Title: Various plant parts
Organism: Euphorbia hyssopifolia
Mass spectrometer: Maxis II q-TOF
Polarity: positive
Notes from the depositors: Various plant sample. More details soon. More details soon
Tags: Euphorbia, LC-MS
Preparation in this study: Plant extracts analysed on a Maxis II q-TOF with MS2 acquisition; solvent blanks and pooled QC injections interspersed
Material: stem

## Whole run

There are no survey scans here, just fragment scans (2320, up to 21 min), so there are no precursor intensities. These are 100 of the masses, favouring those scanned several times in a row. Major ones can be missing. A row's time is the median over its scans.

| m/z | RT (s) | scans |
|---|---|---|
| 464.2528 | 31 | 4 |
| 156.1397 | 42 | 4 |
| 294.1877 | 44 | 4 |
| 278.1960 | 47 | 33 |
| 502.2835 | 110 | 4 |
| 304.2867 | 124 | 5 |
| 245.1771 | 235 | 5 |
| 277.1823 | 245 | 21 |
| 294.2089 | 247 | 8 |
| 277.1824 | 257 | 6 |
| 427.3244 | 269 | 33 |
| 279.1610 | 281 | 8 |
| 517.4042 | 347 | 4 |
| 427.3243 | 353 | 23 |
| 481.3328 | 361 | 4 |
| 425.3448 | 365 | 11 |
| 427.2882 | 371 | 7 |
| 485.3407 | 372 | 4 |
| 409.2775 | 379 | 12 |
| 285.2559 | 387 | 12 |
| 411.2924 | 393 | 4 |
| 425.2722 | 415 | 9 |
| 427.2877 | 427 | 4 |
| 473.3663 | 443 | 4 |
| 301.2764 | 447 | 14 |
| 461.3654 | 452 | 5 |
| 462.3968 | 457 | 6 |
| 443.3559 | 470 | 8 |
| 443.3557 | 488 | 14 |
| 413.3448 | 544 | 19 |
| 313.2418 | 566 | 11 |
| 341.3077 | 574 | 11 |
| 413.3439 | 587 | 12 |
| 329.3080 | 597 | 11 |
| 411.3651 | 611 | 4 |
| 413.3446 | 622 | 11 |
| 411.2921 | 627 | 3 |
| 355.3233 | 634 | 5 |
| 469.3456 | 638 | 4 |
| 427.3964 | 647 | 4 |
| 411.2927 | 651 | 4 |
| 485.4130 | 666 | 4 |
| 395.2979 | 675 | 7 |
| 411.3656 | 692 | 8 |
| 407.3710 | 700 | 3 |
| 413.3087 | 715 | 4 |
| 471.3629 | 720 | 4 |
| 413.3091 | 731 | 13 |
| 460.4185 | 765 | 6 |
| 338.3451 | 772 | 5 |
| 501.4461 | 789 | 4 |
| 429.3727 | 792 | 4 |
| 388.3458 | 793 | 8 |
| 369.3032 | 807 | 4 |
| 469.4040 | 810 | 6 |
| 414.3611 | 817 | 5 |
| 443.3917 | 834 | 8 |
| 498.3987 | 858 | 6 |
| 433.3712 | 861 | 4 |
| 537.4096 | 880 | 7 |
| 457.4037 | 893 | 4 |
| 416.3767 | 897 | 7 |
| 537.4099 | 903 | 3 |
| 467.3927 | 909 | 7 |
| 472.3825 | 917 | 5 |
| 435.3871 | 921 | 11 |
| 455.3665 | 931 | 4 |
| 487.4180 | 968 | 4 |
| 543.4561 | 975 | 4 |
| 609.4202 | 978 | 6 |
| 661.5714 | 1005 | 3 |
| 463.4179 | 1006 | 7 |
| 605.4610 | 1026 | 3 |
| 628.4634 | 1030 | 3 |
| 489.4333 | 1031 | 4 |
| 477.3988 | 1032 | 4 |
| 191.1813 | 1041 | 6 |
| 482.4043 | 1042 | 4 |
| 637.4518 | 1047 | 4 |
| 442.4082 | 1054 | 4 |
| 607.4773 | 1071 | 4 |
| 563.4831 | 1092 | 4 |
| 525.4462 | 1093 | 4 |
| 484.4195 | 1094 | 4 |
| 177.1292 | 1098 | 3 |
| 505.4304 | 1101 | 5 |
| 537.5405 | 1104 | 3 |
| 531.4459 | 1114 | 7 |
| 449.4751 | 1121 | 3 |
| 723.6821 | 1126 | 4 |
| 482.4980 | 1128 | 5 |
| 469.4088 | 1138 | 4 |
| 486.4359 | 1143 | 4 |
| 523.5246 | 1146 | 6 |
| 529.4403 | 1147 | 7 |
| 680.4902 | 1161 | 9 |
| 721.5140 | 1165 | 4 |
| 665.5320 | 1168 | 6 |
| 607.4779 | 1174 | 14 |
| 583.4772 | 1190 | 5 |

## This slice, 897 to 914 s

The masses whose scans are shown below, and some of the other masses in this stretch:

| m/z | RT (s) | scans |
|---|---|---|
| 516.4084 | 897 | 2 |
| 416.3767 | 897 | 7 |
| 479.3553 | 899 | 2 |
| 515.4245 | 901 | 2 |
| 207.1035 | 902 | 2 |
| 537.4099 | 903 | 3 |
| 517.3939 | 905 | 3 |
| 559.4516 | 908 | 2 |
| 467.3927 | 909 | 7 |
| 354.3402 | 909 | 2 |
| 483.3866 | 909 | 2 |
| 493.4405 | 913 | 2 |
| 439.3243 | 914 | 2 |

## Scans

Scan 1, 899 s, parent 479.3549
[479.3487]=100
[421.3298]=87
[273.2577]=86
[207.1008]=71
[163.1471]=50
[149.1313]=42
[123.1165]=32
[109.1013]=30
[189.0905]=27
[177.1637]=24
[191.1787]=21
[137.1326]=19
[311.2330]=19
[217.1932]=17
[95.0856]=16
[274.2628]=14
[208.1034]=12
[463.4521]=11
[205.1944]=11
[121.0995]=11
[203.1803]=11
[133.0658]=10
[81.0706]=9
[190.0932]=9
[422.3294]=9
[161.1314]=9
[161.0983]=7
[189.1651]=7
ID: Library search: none. Formula: undetermined. Fragments with one fitting formula: 137.1326 C10H17+, 109.1013 C8H13+, 95.0856 C7H11+, 81.0706 C6H9+.

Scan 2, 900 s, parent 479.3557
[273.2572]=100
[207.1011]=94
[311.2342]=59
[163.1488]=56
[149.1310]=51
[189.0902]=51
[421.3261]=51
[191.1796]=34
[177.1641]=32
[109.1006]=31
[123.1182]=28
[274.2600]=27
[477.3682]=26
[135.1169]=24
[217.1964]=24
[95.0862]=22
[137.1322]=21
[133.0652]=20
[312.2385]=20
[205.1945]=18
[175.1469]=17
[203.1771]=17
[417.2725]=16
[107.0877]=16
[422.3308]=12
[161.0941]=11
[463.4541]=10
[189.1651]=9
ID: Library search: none. Formula: undetermined. Fragments with one fitting formula: 137.1322 C10H17+, 109.1006 C8H13+, 95.0862 C7H11+.

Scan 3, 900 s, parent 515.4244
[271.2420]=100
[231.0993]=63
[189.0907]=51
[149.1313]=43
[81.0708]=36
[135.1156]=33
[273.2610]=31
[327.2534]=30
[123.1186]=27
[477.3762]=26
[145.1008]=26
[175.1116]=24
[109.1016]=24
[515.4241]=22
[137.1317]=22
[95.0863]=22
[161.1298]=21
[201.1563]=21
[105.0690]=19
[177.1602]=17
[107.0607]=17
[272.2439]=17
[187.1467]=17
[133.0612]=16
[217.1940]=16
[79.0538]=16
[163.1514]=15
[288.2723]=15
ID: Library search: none. Formula: undetermined. Fragments with one fitting formula: 145.1008 C11H13+, 137.1317 C10H17+, 109.1016 C8H13+, 107.0607 C6H7N2+, 79.0538 C6H7+.

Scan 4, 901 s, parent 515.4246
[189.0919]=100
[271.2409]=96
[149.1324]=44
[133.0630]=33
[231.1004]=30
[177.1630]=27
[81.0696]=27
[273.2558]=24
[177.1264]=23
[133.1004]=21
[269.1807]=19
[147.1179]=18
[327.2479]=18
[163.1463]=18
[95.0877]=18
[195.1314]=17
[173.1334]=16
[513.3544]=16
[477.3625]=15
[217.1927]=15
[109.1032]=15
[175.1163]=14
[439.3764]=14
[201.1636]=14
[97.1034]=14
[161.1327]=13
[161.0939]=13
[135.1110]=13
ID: Tentative composition C32H55N2O3+. Estimated probability 0.58.
Assigned peaks: 81.0696 C6H9+; 133.1004 C10H13+; 161.1327 C12H17+; 173.1334 C13H17+; 177.1264 C12H17O+; 177.1630 C13H21+; 189.0919 C12H13O2+; 201.1636 C15H21+; 231.1004 C14H15O3+; 271.2409 C20H31+

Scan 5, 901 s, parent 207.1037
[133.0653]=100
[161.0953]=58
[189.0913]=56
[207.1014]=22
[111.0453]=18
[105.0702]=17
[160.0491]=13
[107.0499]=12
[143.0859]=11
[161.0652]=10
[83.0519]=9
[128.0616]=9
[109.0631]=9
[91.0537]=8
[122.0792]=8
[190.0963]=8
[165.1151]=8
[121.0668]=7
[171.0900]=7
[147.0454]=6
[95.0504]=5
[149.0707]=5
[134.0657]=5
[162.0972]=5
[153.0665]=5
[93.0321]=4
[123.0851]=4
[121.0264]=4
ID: C12H15O3+; most likely C12H14O3 as [M+H]+. No structure assigned. Estimated probability 0.94.
Assigned peaks: 91.0537 C7H7+; 105.0702 C8H9+; 107.0499 C7H7O+; 133.0653 C9H9O+ (loss of C3H6O2); 143.0859 C11H11+ (loss of CH2O2 + H2O); 161.0953 C11H13O+ (loss of CH2O2); 189.0913 C12H13O2+ (loss of H2O); 207.1014 C12H15O3+ (precursor)

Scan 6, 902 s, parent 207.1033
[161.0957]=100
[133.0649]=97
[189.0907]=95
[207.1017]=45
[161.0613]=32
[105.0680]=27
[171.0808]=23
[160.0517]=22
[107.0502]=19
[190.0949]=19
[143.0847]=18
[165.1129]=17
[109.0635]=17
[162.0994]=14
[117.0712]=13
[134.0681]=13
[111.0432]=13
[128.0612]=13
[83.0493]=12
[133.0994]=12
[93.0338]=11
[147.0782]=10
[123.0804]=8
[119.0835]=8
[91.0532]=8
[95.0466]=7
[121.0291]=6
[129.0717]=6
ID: Tentative composition C12H15O3+. This spectrum alone may not be enough to confirm it. Estimated probability 0.81.
Assigned peaks: 83.0493 C5H7O+; 93.0338 C6H5O+; 111.0432 C6H7O2+ (loss of C6H8O); 121.0291 C7H5O2+ (loss of C5H10O); 123.0804 C8H11O+ (loss of C4H4O2); 128.0612 C10H8+•; 133.0649 C9H9O+ (loss of C3H6O2); 143.0847 C11H11+ (loss of CH2O2 + H2O); 160.0517 C10H8O2+•; 161.0957 C11H13O+ (loss of CH2O2); 171.0808 C12H11O+ (loss of 2 H2O); 189.0907 C12H13O2+ (loss of H2O); 207.1017 C12H15O3+ (precursor)

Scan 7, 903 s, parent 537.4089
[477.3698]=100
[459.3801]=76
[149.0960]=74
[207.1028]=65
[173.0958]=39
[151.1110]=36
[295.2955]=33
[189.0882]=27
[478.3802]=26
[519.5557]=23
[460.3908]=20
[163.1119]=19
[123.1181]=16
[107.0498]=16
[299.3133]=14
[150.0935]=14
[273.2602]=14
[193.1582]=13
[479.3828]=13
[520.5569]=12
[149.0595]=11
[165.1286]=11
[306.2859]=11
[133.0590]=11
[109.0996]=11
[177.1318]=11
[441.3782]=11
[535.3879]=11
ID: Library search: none. Formula: undetermined. Fragments with one fitting formula: 163.1119 C11H15O+, 149.0960 C10H13O+, 107.0498 C7H7O+.

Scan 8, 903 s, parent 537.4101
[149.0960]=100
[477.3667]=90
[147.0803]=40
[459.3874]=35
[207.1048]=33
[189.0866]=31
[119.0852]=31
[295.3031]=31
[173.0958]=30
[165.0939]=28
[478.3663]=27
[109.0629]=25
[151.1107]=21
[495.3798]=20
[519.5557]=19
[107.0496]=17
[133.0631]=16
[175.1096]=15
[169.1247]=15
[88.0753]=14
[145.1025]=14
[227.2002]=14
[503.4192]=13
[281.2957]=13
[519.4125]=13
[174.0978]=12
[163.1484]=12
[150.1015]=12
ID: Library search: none. Formula: undetermined. Precursor loses H2S to 503.4192. Fragments with one fitting formula: 149.0960 C10H13O+, 119.0852 C9H11+, 107.0496 C7H7O+, 88.0753 C4H10NO+.

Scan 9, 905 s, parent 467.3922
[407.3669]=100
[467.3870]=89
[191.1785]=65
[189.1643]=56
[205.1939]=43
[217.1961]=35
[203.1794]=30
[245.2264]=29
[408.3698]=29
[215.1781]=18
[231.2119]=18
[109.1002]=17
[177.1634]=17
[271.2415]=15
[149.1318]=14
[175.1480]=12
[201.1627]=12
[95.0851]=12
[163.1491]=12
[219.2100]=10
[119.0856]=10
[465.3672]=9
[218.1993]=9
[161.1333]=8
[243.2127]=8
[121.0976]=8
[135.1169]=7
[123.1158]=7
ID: Composition C32H51O2+; not identified further. Estimated probability 1.00.
Assigned peaks: 95.0851 C7H11+; 109.1002 C8H13+; 119.0856 C9H11+; 161.1333 C12H17+; 175.1480 C13H19+; 177.1634 C13H21+; 189.1643 C14H21+; 191.1785 C14H23+; 217.1961 C16H25+; 219.2100 C16H27+; 245.2264 C18H29+; 271.2415 C20H31+; 407.3669 C30H47+ (loss of C2H4O2); 467.3870 C32H51O2+ (precursor)

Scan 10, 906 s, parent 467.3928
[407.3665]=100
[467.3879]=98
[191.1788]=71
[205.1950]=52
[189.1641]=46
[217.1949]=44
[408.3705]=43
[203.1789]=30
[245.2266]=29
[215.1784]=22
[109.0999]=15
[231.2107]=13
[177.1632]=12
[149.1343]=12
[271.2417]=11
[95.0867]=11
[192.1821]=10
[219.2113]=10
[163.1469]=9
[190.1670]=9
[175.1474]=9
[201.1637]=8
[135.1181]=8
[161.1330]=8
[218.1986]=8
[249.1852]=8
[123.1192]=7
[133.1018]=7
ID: Composition C32H51O2+; not identified further. Estimated probability 1.00.
Assigned peaks: 133.1018 C10H13+; 161.1330 C12H17+; 175.1474 C13H19+; 177.1632 C13H21+; 189.1641 C14H21+; 191.1788 C14H23+; 201.1637 C15H21+; 205.1950 C15H25+; 215.1784 C16H23+; 217.1949 C16H25+; 219.2113 C16H27+; 231.2107 C17H27+; 245.2266 C18H29+; 249.1852 C16H25O2+; 271.2417 C20H31+; 407.3665 C30H47+ (loss of C2H4O2); 467.3879 C32H51O2+ (precursor)

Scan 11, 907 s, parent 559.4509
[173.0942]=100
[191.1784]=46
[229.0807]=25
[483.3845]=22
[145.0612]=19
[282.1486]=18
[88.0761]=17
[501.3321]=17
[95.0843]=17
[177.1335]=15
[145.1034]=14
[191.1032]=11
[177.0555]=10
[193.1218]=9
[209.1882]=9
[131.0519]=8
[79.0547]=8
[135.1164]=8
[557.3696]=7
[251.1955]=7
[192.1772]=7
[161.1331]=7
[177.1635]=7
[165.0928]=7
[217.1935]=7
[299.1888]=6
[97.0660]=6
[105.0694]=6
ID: Tentative composition C34H59N2O4+. Another ion of the same compound would help confirm this. Some main peaks are unassigned, so the spectrum may be mixed.

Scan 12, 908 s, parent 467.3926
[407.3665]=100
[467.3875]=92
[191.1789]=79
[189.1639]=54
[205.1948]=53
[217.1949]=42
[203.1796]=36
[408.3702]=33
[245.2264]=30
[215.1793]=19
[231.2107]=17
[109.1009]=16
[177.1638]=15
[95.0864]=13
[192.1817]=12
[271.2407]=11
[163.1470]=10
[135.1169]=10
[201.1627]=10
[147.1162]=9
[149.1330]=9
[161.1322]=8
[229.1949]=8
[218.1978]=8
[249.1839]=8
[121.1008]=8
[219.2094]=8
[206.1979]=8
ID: Composition C32H51O2+; not identified further. Estimated probability 1.00. Class: Prenol lipids.
Assigned peaks: 95.0864 C7H11+; 109.1009 C8H13+; 161.1322 C12H17+; 177.1638 C13H21+; 189.1639 C14H21+; 191.1789 C14H23+; 205.1948 C15H25+; 215.1793 C16H23+; 217.1949 C16H25+; 229.1949 C17H25+; 231.2107 C17H27+; 245.2264 C18H29+; 249.1839 C16H25O2+; 271.2407 C20H31+; 407.3665 C30H47+ (loss of C2H4O2); 467.3875 C32H51O2+ (precursor)

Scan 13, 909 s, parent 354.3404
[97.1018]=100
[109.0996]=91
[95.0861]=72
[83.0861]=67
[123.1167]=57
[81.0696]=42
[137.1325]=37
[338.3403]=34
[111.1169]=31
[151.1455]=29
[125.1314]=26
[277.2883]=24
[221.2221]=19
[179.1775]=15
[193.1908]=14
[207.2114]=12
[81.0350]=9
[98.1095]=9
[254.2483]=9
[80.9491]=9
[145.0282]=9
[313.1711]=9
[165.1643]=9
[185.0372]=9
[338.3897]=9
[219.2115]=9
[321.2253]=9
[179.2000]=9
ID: Composition C22H44NO2+; not identified further. Estimated probability 0.98.
Assigned peaks: 81.0696 C6H9+; 83.0861 C6H11+; 95.0861 C7H11+; 97.1018 C7H13+; 111.1169 C8H15+; 137.1325 C10H17+; 165.1643 C12H21+; 207.2114 C15H27+; 254.2483 C16H32NO+; 277.2883 C20H37+ (loss of C2H7NO2)

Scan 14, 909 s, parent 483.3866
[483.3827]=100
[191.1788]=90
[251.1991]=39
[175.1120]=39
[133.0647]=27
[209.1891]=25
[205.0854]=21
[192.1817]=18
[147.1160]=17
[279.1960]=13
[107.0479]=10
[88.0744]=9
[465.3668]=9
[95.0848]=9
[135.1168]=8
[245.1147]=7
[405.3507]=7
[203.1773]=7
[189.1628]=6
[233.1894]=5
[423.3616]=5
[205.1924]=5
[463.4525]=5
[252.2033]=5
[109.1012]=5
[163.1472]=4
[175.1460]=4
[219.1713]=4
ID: Composition C32H51O3+; not identified further. Estimated probability 0.96.
Assigned peaks: 95.0848 C7H11+; 109.1012 C8H13+; 133.0647 C9H9O+; 175.1120 C12H15O+; 189.1628 C14H21+; 191.1788 C14H23+; 205.0854 C12H13O3+; 209.1891 C14H25O+; 233.1894 C16H25O+; 279.1960 C17H27O3+; 405.3507 C30H45+ (loss of C2H6O3); 423.3616 C30H47O+ (loss of C2H4O2); 483.3827 C32H51O3+ (precursor)

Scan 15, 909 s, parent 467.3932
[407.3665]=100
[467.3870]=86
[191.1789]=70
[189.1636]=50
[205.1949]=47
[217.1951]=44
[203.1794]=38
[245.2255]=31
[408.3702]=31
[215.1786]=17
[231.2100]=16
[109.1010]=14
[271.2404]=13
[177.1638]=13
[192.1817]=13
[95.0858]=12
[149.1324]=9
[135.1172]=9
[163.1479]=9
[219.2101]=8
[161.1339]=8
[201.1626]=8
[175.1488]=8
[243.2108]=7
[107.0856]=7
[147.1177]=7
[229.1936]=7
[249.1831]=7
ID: Composition C32H51O2+; not identified further. Estimated probability 1.00.
Assigned peaks: 95.0858 C7H11+; 107.0856 C8H11+; 109.1010 C8H13+; 175.1488 C13H19+; 177.1638 C13H21+; 189.1636 C14H21+; 191.1789 C14H23+; 205.1949 C15H25+; 215.1786 C16H23+; 217.1951 C16H25+; 219.2101 C16H27+; 231.2100 C17H27+; 243.2108 C18H27+; 245.2255 C18H29+; 407.3665 C30H47+ (loss of C2H4O2); 467.3870 C32H51O2+ (precursor)

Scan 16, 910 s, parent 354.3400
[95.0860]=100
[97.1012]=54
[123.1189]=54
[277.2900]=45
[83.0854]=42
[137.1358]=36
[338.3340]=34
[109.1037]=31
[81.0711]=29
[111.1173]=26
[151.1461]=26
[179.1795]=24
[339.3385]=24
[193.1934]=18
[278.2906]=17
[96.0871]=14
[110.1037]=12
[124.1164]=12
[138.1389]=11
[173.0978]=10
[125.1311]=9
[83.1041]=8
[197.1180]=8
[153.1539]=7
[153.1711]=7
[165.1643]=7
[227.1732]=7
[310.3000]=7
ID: Composition C22H44NO2+; not identified further. This scan alone may not settle the call.

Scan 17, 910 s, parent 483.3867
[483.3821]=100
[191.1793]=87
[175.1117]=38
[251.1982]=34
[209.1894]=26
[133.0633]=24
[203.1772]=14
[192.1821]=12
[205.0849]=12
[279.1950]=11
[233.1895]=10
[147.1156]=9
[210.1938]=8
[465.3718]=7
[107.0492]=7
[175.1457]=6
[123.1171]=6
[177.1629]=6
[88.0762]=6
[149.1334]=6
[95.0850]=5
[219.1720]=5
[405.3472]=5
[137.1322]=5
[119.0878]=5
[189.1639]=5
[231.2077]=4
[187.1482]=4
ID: Composition C32H51O3+; not identified further. Estimated probability 0.96.
Assigned peaks: 95.0850 C7H11+; 107.0492 C7H7O+; 137.1322 C10H17+; 175.1117 C12H15O+; 177.1629 C13H21+; 187.1482 C14H19+; 189.1639 C14H21+; 191.1793 C14H23+; 205.0849 C12H13O3+; 209.1894 C14H25O+; 233.1895 C16H25O+; 279.1950 C17H27O3+; 465.3718 C32H49O2+ (loss of H2O); 483.3821 C32H51O3+ (precursor)

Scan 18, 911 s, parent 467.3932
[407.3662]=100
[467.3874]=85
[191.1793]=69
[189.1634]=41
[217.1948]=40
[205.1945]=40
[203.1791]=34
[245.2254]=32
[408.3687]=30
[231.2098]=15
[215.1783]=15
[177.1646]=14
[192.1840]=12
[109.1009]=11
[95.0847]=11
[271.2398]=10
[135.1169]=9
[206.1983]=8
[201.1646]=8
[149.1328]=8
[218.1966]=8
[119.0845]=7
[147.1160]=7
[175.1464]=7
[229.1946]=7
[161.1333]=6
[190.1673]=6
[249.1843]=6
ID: Composition C32H51O2+; not identified further. Estimated probability 1.00. Class: Prenol lipids.
Assigned peaks: 95.0847 C7H11+; 109.1009 C8H13+; 161.1333 C12H17+; 177.1646 C13H21+; 189.1634 C14H21+; 191.1793 C14H23+; 201.1646 C15H21+; 205.1945 C15H25+; 215.1783 C16H23+; 217.1948 C16H25+; 229.1946 C17H25+; 231.2098 C17H27+; 245.2254 C18H29+; 249.1843 C16H25O2+; 407.3662 C30H47+ (loss of C2H4O2); 467.3874 C32H51O2+ (precursor)

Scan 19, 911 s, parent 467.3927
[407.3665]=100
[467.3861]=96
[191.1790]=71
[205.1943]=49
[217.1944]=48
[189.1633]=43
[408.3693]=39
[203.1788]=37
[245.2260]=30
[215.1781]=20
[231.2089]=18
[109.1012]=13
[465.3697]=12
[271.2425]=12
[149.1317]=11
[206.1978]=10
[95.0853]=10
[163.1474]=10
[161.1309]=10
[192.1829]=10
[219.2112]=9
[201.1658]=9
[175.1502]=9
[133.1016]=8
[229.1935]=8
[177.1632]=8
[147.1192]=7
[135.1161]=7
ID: Composition C32H51O2+; not identified further. Estimated probability 1.00.
Assigned peaks: 95.0853 C7H11+; 109.1012 C8H13+; 133.1016 C10H13+; 177.1632 C13H21+; 189.1633 C14H21+; 191.1790 C14H23+; 205.1943 C15H25+; 217.1944 C16H25+; 219.2112 C16H27+; 245.2260 C18H29+; 271.2425 C20H31+; 407.3665 C30H47+ (loss of C2H4O2); 467.3861 C32H51O2+ (precursor)

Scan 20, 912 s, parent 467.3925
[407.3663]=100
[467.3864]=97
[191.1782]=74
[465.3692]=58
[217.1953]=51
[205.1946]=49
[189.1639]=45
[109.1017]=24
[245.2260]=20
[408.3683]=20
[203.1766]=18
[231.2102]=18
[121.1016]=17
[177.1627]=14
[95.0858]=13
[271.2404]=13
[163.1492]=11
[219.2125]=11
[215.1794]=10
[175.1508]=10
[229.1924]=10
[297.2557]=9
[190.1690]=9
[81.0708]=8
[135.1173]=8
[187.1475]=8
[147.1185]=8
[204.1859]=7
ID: Composition C32H51O2+; not identified further. Estimated probability 1.00.
Assigned peaks: 81.0708 C6H9+; 95.0858 C7H11+; 109.1017 C8H13+; 187.1475 C14H19+; 189.1639 C14H21+; 205.1946 C15H25+; 215.1794 C16H23+; 217.1953 C16H25+; 231.2102 C17H27+; 245.2260 C18H29+; 407.3663 C30H47+ (loss of C2H4O2); 467.3864 C32H51O2+ (precursor)

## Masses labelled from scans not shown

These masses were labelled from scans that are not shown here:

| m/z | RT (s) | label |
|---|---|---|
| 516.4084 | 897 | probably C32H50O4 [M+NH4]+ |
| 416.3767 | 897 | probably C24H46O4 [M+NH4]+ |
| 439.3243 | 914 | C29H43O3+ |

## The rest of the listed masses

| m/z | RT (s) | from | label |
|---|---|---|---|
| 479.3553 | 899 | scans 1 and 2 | not assigned |
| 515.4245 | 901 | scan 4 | tentatively C32H55N2O3+ |
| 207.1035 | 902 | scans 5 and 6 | probably C12H14O3 [M+H]+ |
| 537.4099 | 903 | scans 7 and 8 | not assigned |
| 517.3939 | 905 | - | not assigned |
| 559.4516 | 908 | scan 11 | tentatively C34H59N2O4+ (the spectrum may be mixed) |
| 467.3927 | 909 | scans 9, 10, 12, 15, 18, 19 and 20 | C32H51O2+ |
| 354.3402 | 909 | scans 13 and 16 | C22H44NO2+ |
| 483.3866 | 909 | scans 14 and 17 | C32H51O3+ |
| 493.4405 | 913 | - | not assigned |